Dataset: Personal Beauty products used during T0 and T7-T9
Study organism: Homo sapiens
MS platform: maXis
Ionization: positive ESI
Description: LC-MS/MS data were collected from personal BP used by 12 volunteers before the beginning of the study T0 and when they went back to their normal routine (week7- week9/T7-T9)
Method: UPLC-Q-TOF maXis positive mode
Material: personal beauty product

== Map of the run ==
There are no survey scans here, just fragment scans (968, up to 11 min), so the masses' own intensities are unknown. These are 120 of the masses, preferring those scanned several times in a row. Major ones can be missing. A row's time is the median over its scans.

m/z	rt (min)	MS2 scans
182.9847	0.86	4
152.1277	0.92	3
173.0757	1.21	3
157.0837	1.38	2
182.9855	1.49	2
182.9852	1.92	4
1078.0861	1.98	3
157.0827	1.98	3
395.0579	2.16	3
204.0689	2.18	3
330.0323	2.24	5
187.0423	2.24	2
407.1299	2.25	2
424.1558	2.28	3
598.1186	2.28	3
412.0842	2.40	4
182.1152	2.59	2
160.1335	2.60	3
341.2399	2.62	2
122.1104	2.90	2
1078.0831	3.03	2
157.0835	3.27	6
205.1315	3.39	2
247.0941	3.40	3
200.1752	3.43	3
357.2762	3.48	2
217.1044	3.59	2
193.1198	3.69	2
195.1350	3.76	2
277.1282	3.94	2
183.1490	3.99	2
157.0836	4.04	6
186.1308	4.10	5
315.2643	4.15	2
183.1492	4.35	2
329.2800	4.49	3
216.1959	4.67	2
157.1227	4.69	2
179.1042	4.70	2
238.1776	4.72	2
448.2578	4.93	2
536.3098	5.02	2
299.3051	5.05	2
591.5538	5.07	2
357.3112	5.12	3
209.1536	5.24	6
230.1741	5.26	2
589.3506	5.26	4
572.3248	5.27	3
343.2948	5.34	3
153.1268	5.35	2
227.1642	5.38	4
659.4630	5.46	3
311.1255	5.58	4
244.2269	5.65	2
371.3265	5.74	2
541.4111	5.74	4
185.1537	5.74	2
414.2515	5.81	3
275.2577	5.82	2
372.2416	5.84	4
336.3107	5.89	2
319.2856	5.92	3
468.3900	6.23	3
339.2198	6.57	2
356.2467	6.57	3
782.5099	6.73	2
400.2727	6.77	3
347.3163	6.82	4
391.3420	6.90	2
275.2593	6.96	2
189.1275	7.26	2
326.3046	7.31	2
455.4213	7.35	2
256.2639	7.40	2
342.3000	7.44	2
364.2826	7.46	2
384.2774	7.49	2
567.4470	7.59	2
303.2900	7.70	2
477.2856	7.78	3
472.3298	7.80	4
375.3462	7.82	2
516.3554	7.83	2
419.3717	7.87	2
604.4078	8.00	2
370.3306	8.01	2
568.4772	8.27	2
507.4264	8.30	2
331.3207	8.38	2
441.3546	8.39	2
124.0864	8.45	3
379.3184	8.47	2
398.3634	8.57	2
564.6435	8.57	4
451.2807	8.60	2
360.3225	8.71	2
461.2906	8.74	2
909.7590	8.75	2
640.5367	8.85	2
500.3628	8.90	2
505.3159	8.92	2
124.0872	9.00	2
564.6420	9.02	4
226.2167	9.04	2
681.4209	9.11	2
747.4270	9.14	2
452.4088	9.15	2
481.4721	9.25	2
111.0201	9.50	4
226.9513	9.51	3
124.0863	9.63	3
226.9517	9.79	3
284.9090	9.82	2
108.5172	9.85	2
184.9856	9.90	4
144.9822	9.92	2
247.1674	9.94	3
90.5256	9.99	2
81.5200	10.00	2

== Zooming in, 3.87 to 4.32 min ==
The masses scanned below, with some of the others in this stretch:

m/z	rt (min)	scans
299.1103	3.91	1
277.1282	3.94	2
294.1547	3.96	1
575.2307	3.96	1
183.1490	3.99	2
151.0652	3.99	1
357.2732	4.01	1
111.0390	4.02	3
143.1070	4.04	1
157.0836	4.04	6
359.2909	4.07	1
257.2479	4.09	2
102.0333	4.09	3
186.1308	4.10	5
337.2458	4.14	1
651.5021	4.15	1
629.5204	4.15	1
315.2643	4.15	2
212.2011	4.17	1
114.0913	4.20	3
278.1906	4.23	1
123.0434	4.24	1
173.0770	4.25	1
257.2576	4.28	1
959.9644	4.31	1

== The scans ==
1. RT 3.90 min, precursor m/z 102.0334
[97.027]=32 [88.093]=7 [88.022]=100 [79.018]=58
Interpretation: Tentative composition C7H4N+. This ion alone may not settle the call. Much of the strong signal is not assigned to this ion.

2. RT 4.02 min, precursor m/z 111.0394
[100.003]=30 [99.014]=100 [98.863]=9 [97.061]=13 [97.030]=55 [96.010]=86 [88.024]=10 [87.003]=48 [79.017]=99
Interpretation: No annotation.

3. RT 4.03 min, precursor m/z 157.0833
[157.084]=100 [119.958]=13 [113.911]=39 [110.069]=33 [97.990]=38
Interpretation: Tentative composition C6H14NaO3+. This ion alone may not settle the call.

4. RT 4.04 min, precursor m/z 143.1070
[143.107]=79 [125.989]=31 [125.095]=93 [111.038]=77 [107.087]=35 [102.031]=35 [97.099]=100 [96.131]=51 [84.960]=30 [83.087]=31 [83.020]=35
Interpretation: Likely formula C8H14O2 ([M+H]+, ion C8H15O2+).

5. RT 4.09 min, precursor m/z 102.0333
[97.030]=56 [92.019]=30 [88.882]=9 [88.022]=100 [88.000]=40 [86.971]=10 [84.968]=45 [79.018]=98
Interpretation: No annotation.

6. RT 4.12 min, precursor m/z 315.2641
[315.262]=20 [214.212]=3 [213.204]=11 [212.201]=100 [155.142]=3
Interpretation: Ion formula C17H35N2O3+; adduct and structure open. A better scan would help confirm this. (p = 0.97).
Structure candidates for C17H34N2O3 [M+H]+, most likely first: 48% 2-[3-(decanoylamino)propyl-dimethylazaniumyl]acetate, CCCCCCCCCC(=O)NCCC[N+](C)(C)CC(=O)[O-]; 52% other
Peak assignments: 315.262 C17H35N2O3+ precursor; 212.201 C13H26NO+

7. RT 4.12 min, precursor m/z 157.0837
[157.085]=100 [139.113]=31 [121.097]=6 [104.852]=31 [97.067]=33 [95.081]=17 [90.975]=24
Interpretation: Tentative composition C6H14NaO3+. This ion alone may not settle the call. Much of the strong signal is not assigned to this ion.

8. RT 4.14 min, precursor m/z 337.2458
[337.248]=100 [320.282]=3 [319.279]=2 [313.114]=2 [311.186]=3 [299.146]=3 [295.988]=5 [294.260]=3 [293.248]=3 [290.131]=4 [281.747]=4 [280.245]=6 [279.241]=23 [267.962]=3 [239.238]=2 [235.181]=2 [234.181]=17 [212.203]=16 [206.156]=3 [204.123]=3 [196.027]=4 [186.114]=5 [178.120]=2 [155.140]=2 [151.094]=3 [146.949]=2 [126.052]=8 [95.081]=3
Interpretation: Tentatively 2-[3-(decanoylamino)propyl-dimethylazaniumyl]acetate, CCCCCCCCCC(=O)NCCC[N+](C)(C)CC(=O)[O-] (C17H34N2O3, [M+Na]+). A better scan would help confirm this. (p = 0.67).
Structure candidates for C17H34N2O3 [M+Na]+, most likely first: 67% 2-[3-(decanoylamino)propyl-dimethylazaniumyl]acetate, CCCCCCCCCC(=O)NCCC[N+](C)(C)CC(=O)[O-]; 33% other
Peak assignments: 337.248 C17H34N2NaO3+ precursor; 239.238 C16H31O+ (CH3N2NaO2 lost); 235.181 C14H23N2O+; 234.181 C13H25NNaO+; 212.203 C13H26NO+; 186.114 C9H16NO3+; 178.120 C9H17NNaO+; 126.052 C4H9NNaO2+

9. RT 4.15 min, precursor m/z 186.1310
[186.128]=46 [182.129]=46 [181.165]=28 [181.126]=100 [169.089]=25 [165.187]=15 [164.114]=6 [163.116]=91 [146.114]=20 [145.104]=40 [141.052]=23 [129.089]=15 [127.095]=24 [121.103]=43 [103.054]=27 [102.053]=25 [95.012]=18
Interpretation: Unassigned.

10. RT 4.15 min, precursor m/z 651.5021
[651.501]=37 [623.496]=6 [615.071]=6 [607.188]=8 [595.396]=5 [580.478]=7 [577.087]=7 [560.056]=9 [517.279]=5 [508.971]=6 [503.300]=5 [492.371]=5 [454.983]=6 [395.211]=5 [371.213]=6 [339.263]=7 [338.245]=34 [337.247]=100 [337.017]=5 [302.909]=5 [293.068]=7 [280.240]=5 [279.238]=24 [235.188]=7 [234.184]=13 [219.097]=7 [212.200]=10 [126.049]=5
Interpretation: Comes out with scan 8, and together they fit one molecule, C17H34N2O3, as [M+Na]+ there and [2M+Na]+ here. That would make the ion C34H68N4NaO6+.
Peak assignments: 651.501 C34H68N4NaO6+ precursor; 371.213 C16H32N2NaO6+; 235.188 C11H24N4Na+; 212.200 C13H26NO+

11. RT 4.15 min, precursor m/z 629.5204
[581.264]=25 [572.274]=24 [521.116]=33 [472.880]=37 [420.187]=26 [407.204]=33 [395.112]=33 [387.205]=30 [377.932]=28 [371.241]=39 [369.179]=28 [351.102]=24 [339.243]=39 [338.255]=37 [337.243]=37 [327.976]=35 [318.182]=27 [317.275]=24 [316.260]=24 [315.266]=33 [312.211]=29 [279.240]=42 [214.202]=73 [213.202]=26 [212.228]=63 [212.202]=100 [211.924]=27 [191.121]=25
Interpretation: Comes out with scan 8, and together they fit one molecule, C17H34N2O3, as [M+Na]+ there and [2M+H]+ here. That would make the ion C34H69N4O6+.

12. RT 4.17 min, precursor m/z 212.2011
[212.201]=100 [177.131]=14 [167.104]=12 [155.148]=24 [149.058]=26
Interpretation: Tentative composition C13H26NO+.

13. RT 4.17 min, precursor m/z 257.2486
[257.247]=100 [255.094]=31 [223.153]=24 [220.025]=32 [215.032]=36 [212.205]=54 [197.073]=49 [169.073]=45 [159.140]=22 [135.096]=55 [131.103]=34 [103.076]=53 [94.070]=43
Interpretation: Tentative composition C16H33O2+. A better scan would help confirm this. Much of the strong signal is not assigned to this ion.

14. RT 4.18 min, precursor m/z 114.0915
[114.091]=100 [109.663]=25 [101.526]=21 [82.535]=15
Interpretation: Tentative composition C6H12NO+. A better scan would help confirm this.

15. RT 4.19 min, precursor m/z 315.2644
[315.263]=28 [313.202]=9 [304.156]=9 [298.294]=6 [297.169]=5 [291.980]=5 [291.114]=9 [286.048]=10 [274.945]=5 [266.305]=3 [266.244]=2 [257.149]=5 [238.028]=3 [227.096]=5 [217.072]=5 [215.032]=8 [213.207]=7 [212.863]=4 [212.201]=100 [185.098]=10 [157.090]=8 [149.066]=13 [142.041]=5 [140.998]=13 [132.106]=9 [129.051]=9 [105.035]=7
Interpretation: Appears at about the same time as scan 8, and the two masses fit one molecule, C17H34N2O3, as [M+Na]+ there and [M+H]+ here. That would make the ion C17H35N2O3+.
Structure candidates for C17H34N2O3 [M+H]+, most likely first: 48% 2-[3-(decanoylamino)propyl-dimethylazaniumyl]acetate, CCCCCCCCCC(=O)NCCC[N+](C)(C)CC(=O)[O-]; 52% other
Peak assignments: 315.263 C17H35N2O3+ precursor; 212.201 C13H26NO+

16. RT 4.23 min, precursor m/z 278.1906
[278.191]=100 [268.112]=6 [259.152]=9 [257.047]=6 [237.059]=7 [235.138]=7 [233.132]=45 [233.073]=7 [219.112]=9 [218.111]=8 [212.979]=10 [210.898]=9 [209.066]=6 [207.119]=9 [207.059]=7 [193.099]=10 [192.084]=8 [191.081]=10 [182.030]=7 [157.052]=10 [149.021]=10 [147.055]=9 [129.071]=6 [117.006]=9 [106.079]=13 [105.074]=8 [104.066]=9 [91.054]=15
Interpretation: Ion formula C20H24N+; adduct and structure open.

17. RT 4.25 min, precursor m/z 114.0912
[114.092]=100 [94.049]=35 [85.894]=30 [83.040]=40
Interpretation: Tentative composition C6H12NO+.

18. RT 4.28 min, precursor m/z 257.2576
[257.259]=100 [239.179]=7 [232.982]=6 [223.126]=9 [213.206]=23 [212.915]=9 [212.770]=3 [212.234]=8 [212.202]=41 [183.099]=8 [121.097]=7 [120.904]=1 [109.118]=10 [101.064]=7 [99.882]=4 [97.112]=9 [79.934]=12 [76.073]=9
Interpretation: Ion formula C15H33N2O+; adduct and structure open. A better scan would help confirm this.

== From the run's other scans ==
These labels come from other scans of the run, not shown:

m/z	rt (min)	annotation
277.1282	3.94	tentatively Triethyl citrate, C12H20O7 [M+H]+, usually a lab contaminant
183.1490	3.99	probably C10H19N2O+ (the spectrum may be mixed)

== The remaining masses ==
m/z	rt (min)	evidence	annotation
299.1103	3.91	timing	probably [M+Na]+ of the molecule that gives 277.1282 (tentatively Triethyl citrate), usually a lab contaminant
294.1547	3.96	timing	probably [M+NH4]+ of the molecule that gives 277.1282 (tentatively Triethyl citrate), usually a lab contaminant
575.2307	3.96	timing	probably [2M+Na]+ of the molecule that gives 277.1282 (tentatively Triethyl citrate), usually a lab contaminant
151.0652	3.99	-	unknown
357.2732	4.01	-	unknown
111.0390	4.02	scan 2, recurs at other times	unknown (perhaps background, or a peak's tail)
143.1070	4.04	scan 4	probably C8H14O2 [M+H]+
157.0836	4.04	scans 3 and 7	tentatively C6H14NaO3+
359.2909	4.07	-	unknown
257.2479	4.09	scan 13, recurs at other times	tentatively C16H33O2+ (the spectrum may be mixed) (perhaps background, or a peak's tail)
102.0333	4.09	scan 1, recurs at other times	tentatively C7H4N+ (the spectrum may be mixed) (perhaps background, or a peak's tail)
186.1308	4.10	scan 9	unknown
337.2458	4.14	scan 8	tentatively 2-[3-(decanoylamino)propyl-dimethylazaniumyl]acetate, C17H34N2O3 [M+Na]+, usually a lab contaminant
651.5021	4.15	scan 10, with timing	probably [2M+Na]+ of the molecule that gives 337.2458 (C17H34N2O3), usually a lab contaminant
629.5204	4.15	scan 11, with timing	probably [2M+H]+ of the molecule that gives 337.2458 (C17H34N2O3), usually a lab contaminant
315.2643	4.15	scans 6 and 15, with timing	probably [M+H]+ of the molecule that gives 337.2458 (C17H34N2O3), usually a lab contaminant
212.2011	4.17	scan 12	tentatively C13H26NO+
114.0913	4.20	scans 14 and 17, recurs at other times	tentatively C6H12NO+ (perhaps background, or a peak's tail)
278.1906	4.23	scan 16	probably C20H24N+
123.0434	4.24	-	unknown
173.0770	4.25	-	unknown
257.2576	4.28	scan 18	probably C15H33N2O+
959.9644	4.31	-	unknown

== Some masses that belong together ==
- At 3.94 min, 4 masses probably come from one molecule, tentatively Triethyl citrate (C12H20O7), usually a lab contaminant: 277.1282 [M+H]+, 299.1103 [M+Na]+, 294.1547 [M+NH4]+ and 575.2307 [2M+Na]+.
- At 4.14 min, 4 masses probably come from one molecule, tentatively 2-[3-(decanoylamino)propyl-dimethylazaniumyl]acetate (C17H34N2O3), usually a lab contaminant: 337.2458 [M+Na]+, 315.2643 [M+H]+, 629.5204 [2M+H]+ and 651.5021 [2M+Na]+.